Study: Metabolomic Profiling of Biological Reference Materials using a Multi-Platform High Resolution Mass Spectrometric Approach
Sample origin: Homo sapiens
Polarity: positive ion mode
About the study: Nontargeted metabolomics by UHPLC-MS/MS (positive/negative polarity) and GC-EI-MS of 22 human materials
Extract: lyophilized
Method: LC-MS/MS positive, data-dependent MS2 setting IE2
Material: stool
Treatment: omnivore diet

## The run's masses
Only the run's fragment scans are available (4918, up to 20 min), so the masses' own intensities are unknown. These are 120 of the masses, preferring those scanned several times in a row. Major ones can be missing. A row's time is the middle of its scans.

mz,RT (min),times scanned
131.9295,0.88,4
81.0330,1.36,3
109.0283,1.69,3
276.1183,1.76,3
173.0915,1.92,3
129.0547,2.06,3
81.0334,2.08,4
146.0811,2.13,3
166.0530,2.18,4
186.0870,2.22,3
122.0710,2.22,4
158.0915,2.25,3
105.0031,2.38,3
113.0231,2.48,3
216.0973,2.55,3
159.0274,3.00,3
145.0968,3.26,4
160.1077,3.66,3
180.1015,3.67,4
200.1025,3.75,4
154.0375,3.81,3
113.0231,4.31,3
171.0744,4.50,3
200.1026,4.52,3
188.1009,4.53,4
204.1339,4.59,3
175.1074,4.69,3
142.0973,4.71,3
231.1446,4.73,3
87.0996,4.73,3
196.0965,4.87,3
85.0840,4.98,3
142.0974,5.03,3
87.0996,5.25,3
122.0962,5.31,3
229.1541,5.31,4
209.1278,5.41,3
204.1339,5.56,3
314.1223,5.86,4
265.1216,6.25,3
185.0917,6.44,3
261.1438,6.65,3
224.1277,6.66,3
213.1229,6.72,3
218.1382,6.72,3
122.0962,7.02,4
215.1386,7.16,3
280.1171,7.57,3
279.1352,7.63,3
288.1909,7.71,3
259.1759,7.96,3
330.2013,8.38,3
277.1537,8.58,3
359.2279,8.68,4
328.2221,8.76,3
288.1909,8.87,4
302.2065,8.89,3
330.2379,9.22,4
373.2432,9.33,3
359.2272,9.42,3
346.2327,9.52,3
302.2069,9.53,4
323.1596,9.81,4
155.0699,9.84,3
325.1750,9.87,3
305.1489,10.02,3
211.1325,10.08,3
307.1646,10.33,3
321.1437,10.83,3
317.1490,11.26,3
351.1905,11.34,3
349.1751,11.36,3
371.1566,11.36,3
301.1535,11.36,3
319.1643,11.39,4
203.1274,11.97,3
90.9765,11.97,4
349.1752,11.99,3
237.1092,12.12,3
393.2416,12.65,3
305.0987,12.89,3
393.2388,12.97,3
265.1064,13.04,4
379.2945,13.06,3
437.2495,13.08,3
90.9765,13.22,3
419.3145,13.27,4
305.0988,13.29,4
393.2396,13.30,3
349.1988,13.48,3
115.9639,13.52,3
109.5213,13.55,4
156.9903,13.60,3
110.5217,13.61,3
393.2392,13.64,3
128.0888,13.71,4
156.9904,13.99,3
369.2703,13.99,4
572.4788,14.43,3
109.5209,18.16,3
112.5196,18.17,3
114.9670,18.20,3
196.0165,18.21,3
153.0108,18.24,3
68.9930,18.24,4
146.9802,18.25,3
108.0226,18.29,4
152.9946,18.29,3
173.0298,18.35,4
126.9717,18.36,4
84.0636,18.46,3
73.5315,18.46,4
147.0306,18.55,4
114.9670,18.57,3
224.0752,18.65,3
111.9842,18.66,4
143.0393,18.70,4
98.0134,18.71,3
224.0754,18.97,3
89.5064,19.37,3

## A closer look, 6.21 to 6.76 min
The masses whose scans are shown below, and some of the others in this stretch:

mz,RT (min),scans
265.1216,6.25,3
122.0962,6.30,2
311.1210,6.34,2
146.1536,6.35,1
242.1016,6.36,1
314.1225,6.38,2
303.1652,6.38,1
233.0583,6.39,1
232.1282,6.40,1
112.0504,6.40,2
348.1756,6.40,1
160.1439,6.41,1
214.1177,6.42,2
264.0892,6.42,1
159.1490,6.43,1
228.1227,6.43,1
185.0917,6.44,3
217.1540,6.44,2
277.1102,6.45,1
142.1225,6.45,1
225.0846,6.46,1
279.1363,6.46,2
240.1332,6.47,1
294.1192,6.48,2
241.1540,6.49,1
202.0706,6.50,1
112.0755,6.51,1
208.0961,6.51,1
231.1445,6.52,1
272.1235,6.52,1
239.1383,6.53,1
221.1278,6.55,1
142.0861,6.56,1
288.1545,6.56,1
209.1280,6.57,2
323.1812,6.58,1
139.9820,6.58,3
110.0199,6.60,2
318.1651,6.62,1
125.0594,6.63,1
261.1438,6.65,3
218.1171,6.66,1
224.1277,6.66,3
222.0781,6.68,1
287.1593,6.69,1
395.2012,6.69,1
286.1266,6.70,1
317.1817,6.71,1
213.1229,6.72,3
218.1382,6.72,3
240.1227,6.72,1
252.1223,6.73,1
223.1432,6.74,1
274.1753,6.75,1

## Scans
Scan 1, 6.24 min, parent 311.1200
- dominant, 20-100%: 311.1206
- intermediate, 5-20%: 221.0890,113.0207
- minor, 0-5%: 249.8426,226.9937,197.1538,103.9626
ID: Tentative composition C12H20N2NaO6+. This scan alone may not settle the call.
Peak assignments: m/z 113.0207 C3H6NaO3+; m/z 221.0890 C9H14N2NaO3+ (C3H6O3 lost); m/z 311.1206 C12H20N2NaO6+ (precursor)

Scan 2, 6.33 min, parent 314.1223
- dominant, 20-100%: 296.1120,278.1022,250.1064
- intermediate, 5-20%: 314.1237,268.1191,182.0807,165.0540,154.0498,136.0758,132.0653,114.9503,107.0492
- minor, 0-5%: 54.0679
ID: Ion C14H20NO7+, likely [M+H]+ of C14H19NO7; structure open. Likely class: Carboxylic acids and derivatives.
Chance of each structure for C14H19NO7 [M+H]+: O=C(O)C(Cc1ccc(O)cc1)NCC1(O)OCC(O)C1O (in silico) 10%; O=C(O)C(Cc1ccc(O)cc1)NCC(=O)C(O)C(O)CO (in silico) 7%; not listed 83%
Peak assignments: m/z 107.0492 C7H7O+; m/z 132.0653 C5H10NO3+; m/z 136.0758 C8H10NO+; m/z 154.0498 C7H8NO3+; m/z 165.0540 C9H9O3+; m/z 182.0807 C9H12NO3+; m/z 250.1064 C13H16NO4+ (CH2O2 + H2O lost); m/z 278.1022 C14H16NO5+ (2 H2O lost); m/z 296.1120 C14H18NO6+ (H2O lost); m/z 314.1237 C14H20NO7+ (precursor)

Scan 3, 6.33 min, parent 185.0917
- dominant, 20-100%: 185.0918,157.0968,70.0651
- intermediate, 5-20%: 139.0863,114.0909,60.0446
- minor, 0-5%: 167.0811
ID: Composition C8H13N2O3+; not identified further.
Chance of each structure for C8H12N2O3 [M+H]+: O=C1NC(CO)C(=O)N2CCCC12 47%; not listed 53%
Peak assignments: m/z 60.0446 C2H6NO+; m/z 70.0651 C4H8N+; m/z 114.0909 C6H12NO+ (C2HNO2 lost); m/z 139.0863 C7H11N2O+ (CH2O2 lost); m/z 157.0968 C7H13N2O2+ (CO lost); m/z 167.0811 C8H11N2O2+ (H2O lost); m/z 185.0918 C8H13N2O3+ (precursor)

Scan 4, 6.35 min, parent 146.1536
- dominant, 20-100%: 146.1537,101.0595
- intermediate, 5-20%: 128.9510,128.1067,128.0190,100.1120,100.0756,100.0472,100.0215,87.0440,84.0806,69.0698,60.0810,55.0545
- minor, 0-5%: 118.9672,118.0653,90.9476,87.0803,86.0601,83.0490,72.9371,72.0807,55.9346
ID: Ion C8H20NO+, likely [M+H]+ of C8H19NO; structure open.

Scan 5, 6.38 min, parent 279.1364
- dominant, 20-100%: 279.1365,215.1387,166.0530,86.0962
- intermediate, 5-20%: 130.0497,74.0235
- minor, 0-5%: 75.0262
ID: Ion C11H23N2O4S+, likely [M+H]+ of C11H22N2O4S; structure open. Likely class: Carboxylic acids and derivatives.
Chance of each structure for C11H22N2O4S [M+H]+: Ile-Met(O), CCC(C)C(N)C(=O)NC(CC[S+](C)[O-])C(=O)O 39%; CC(C)CC(N)C(=O)NC(CCS(C)=O)C(=O)O 18%; not listed 43%
Peak assignments: m/z 74.0235 C2H4NO2+; m/z 75.0262 C3H7S+; m/z 86.0962 C5H12N+; m/z 130.0497 C5H8NO3+; m/z 166.0530 C5H12NO3S+; m/z 215.1387 C10H19N2O3+ (CH4OS lost); m/z 279.1365 C11H23N2O4S+ (precursor)

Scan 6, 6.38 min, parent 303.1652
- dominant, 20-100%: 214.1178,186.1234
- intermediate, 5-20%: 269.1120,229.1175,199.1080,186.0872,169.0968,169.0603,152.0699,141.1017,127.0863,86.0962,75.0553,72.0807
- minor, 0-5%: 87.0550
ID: Ion C12H23N4O5+, likely [M+H]+ of C12H22N4O5; structure open.
Chance of each structure for C12H22N4O5 [M+H]+: Val-Asn-Ala, CC(NC(=O)C(CC(N)=O)NC(=O)C(N)C(C)C)C(=O)O 14%; CC(N)C(=O)NC(C)C(=O)NC(C)C(=O)NC(C)C1OO1 8%; Asn-Val-Ala, CC(NC(=O)C(NC(=O)C(N)CC(N)=O)C(C)C)C(=O)O 8%; CC(NC(=O)C(NC(=O)C(C)NC(N)=O)C(C)C)C(=O)O (in silico) 4%; CC(NC(=O)C(NC(=O)CNC(=O)CN)C(C)C)C(=O)O (in silico) 3%; not listed 63%
Peak assignments: m/z 72.0807 C4H10N+; m/z 75.0553 C2H7N2O+; m/z 86.0962 C5H12N+; m/z 87.0550 C3H7N2O+; m/z 127.0863 C6H11N2O+; m/z 141.1017 C7H13N2O+; m/z 152.0699 C8H10NO2+; m/z 169.0603 C7H9N2O3+; m/z 169.0968 C8H13N2O2+; m/z 186.0872 C7H12N3O3+; m/z 186.1234 C8H16N3O2+; m/z 199.1080 C9H15N2O3+; m/z 214.1178 C9H16N3O3+ (C3H7NO2 lost); m/z 229.1175 C10H17N2O4+ (C2H6N2O lost)

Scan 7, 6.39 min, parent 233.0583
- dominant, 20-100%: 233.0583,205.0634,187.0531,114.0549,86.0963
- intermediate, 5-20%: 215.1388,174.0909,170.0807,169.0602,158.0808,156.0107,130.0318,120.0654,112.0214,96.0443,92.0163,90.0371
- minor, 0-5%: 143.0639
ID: Tentative composition C8H13N2O4S+. Likely class: Carboxylic acids and derivatives.
Peak assignments: m/z 86.0963 C5H12N+; m/z 90.0371 C3H8NS+; m/z 92.0163 C2H6NOS+; m/z 96.0443 C5H6NO+; m/z 112.0214 C5H6NS+; m/z 114.0549 C5H8NO2+; m/z 120.0654 C4H10NO3+; m/z 130.0318 C5H8NOS+; m/z 143.0639 C6H11N2S+ (C2H2O4 lost); m/z 156.0107 C6H6NO2S+ (C2H7NO2 lost); m/z 158.0808 C7H12NO3+ (CHNOS lost); m/z 169.0602 C7H9N2O3+ (CH4OS lost); m/z 170.0807 C8H12NO3+ (HNOS lost); m/z 187.0531 C7H11N2O2S+ (CH2O2 lost); m/z 205.0634 C7H13N2O3S+ (CO lost); m/z 233.0583 C8H13N2O4S+ (precursor)

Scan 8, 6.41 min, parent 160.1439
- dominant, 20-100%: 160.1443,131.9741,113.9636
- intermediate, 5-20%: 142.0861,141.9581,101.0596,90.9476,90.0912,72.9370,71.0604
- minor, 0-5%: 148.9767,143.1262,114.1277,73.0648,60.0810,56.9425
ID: By mass alone: 114.1277 C7H16N+, 90.0912 C4H12NO+, 73.0648 C4H9O+, 71.0604 C3H7N2+, 60.0810 C3H10N+. No confident formula. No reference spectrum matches.

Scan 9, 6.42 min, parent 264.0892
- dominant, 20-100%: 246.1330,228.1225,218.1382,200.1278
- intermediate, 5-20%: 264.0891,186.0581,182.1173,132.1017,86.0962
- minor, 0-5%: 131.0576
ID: Composition C10H18NO5S+; not identified further. This scan alone may not settle the call. Much of the strong signal is not assigned to this ion.

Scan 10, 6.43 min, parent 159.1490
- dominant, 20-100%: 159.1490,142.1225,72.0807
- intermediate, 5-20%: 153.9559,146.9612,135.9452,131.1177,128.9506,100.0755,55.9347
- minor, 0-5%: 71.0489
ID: Ion C8H19N2O+, likely [M+H]+ of C8H18N2O; structure open.
Peak assignments: m/z 71.0489 C4H7O+ (C4H12N2 lost); m/z 72.0807 C4H10N+ (C4H9NO lost); m/z 100.0755 C5H10NO+ (C3H9N lost); m/z 131.1177 C6H15N2O+ (C2H4 lost); m/z 142.1225 C8H16NO+ (NH3 lost); m/z 159.1490 C8H19N2O+ (precursor)

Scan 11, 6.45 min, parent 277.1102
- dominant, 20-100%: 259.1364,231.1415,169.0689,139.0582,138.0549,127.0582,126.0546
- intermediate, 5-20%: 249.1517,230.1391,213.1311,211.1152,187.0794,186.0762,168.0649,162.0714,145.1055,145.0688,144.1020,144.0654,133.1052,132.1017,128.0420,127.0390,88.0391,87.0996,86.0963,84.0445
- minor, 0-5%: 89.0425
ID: The ion at 139.0582 would be the monomer if this is a proton-bound dimer. Precursor loses C5H8O4 to 145.0688. By mass alone: 127.0390 C6H7O3+, 88.0391 C3H6NO2+, 86.0963 C5H12N+, 84.0445 C4H6NO+. No confident formula. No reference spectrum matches.

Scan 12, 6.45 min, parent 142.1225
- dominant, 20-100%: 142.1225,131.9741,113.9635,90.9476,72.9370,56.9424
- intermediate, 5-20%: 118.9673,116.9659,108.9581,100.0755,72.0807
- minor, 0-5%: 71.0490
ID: Elutes with scan 10, and the two masses fit one molecule, C8H18N2O, as [M+H]+ there and [M+H-NH3]+ here. Going by this scan only: Reads as inorganic or metal-containing ion.

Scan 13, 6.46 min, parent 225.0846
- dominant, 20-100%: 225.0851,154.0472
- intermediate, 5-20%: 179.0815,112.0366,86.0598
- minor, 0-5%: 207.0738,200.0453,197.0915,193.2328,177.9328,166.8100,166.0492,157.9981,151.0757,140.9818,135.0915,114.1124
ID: Ion C8H14N2NaO4+, likely [M+Na]+ of C8H14N2O4; structure open. This scan alone may not settle the call.
Chance of each structure for C8H14N2O4 [M+Na]+: Hydroxyprolyl-Alanine, CC(NC(=O)C1CC(O)CN1)C(=O)O 11%; 2-[[(2S)-2-acetamidopropanoyl]amino]propanoic acid, CC(=O)NC(C)C(=O)NC(C)C(=O)O 10%; not listed 79%
Peak assignments: m/z 86.0598 C4H8NO+; m/z 112.0366 C3H7NNaO2+; m/z 154.0472 C5H9NNaO3+ (C3H5NO lost); m/z 166.0492 C8H8NO3+; m/z 207.0738 C8H12N2NaO3+ (H2O lost); m/z 225.0851 C8H14N2NaO4+ (precursor)

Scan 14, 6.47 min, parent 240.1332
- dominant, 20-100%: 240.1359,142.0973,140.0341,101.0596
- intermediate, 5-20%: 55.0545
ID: Tentative composition C11H18N3O3+.
Chance of each structure for C11H17N3O3 [M+H]+: CCCC(=O)NC(Cc1cncn1C)C(=O)O (in silico) 15%; not listed 85%
Peak assignments: m/z 55.0545 C4H7+; m/z 101.0596 C5H9O2+; m/z 140.0341 C6H6NO3+; m/z 142.0973 C6H12N3O+ (C5H6O2 lost); m/z 240.1359 C11H18N3O3+ (precursor)

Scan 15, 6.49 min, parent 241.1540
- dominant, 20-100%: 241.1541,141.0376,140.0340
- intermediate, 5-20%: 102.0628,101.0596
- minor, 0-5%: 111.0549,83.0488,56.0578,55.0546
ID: Tentative composition C12H21N2O3+. This ion alone may not settle the call.

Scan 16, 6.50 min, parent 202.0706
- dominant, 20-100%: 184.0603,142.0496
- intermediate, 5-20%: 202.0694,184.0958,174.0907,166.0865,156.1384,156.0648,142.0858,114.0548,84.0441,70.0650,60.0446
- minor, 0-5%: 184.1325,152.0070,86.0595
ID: Ion C8H12NO5+, likely [M+H]+ of C8H11NO5; structure open.
Peak assignments: m/z 60.0446 C2H6NO+; m/z 70.0650 C4H8N+; m/z 84.0441 C4H6NO+; m/z 86.0595 C4H8NO+; m/z 114.0548 C5H8NO2+ (C3H4O3 lost); m/z 142.0496 C6H8NO3+ (C2H4O2 lost); m/z 156.0648 C7H10NO3+ (CH2O2 lost); m/z 184.0603 C8H10NO4+ (H2O lost); m/z 202.0694 C8H12NO5+ (precursor)

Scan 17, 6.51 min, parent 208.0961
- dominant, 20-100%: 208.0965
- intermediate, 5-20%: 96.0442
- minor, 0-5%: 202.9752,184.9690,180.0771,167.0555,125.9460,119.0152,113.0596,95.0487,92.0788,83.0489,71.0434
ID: Tentative composition C11H14NO3+.
Peak assignments: m/z 83.0489 C5H7O+; m/z 95.0487 C6H7O+; m/z 96.0442 C5H6NO+; m/z 113.0596 C6H9O2+ (C5H5NO lost); m/z 180.0771 C10H12O3+•; m/z 208.0965 C11H14NO3+ (precursor)

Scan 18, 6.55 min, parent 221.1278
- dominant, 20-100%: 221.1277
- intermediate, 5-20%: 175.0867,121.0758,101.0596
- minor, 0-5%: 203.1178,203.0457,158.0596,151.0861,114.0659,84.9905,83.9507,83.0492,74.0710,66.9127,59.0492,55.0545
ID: Composition C12H17N2O2+; not identified further.
Peak assignments: m/z 55.0545 C4H7+; m/z 59.0492 C3H7O+; m/z 83.0492 C5H7O+; m/z 101.0596 C5H9O2+; m/z 121.0758 C7H9N2+; m/z 151.0861 C8H11N2O+ (C4H6O lost); m/z 158.0596 C10H8NO+; m/z 175.0867 C10H11N2O+ (C2H6O lost); m/z 203.1178 C12H15N2O+ (H2O lost); m/z 221.1277 C12H17N2O2+ (precursor)

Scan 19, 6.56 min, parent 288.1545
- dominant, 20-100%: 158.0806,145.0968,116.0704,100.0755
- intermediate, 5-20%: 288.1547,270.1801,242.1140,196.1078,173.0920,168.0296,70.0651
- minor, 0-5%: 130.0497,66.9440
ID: Ion C12H22N3O5+, likely [M+H]+ of C12H21N3O5; structure open. Likely class: Carboxylic acids and derivatives.
Chance of each structure for C12H21N3O5 [M+H]+: Ala-Thr-Pro, CC(N)C(=O)NC(C(=O)N1CCCC1C(=O)O)C(C)O 16%; Thr-Ala-Pro, CC(NC(=O)C(N)C(C)O)C(=O)N1CCCC1C(=O)O 5%; not listed 79%
Peak assignments: m/z 70.0651 C4H8N+; m/z 100.0755 C5H10NO+; m/z 116.0704 C5H10NO2+; m/z 130.0497 C5H8NO3+; m/z 145.0968 C6H13N2O2+; m/z 158.0806 C7H12NO3+; m/z 173.0920 C7H13N2O3+; m/z 196.1078 C9H14N3O2+ (C3H8O3 lost); m/z 242.1140 C10H16N3O4+ (C2H6O lost); m/z 288.1547 C12H22N3O5+ (precursor)

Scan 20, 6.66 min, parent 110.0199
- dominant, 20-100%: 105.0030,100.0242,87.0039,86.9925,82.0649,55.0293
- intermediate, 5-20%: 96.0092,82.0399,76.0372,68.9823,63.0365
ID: No confident formula. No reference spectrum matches.

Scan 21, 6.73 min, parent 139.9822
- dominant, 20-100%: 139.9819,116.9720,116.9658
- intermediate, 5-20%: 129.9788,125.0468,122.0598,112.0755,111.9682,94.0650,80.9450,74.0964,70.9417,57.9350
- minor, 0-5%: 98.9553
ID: Reads as inorganic or metal-containing ion.

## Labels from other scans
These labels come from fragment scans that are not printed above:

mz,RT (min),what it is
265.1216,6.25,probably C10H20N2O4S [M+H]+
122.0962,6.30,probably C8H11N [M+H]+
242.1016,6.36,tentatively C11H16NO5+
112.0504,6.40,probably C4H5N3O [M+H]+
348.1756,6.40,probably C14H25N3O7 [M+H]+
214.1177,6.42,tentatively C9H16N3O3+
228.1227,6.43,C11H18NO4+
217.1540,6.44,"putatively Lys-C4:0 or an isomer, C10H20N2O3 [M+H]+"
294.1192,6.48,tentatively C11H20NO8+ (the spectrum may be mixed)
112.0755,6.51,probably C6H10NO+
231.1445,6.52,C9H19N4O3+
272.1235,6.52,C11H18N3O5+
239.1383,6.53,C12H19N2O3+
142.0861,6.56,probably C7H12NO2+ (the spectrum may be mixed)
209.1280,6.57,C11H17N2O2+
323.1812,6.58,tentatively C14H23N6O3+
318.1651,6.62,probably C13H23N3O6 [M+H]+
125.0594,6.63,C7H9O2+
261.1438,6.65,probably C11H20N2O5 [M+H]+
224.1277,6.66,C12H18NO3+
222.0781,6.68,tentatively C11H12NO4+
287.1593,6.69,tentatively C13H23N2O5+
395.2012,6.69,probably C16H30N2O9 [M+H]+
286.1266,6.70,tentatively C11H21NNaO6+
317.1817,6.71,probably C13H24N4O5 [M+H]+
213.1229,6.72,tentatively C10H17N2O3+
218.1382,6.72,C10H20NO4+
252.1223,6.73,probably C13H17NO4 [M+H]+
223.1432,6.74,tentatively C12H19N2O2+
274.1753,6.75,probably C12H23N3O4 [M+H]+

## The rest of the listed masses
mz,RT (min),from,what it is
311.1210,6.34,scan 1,tentatively C12H20N2NaO6+
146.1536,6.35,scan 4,probably C8H19NO [M+H]+
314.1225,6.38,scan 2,probably C14H19NO7 [M+H]+
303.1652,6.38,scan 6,probably C12H22N4O5 [M+H]+
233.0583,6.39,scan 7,tentatively C8H13N2O4S+
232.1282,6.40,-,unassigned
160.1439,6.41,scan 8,unassigned
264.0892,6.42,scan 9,probably C10H18NO5S+ (the spectrum may be mixed)
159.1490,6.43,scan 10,probably C8H18N2O [M+H]+
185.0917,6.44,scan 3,C8H13N2O3+
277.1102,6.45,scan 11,unassigned
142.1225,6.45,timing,probably [M+H-NH3]+ of the molecule that gives 159.1490 (C8H18N2O)
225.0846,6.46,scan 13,probably C8H14N2O4 [M+Na]+
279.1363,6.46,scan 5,probably C11H22N2O4S [M+H]+
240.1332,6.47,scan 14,tentatively C11H18N3O3+
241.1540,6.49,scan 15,tentatively C12H21N2O3+
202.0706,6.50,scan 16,probably C8H11NO5 [M+H]+
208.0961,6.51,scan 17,tentatively C11H14NO3+
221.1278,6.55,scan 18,C12H17N2O2+
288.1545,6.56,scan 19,probably C12H21N3O5 [M+H]+
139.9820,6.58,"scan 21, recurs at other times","probably an inorganic or metal-containing ion (perhaps background, or a peak's tail)"
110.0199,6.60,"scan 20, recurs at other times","unassigned (perhaps background, or a peak's tail)"
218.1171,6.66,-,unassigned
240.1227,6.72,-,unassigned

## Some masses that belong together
- At 6.43 min, 2 masses probably come from one molecule, C8H18N2O: 159.1490 [M+H]+ and 142.1225 [M+H-NH3]+.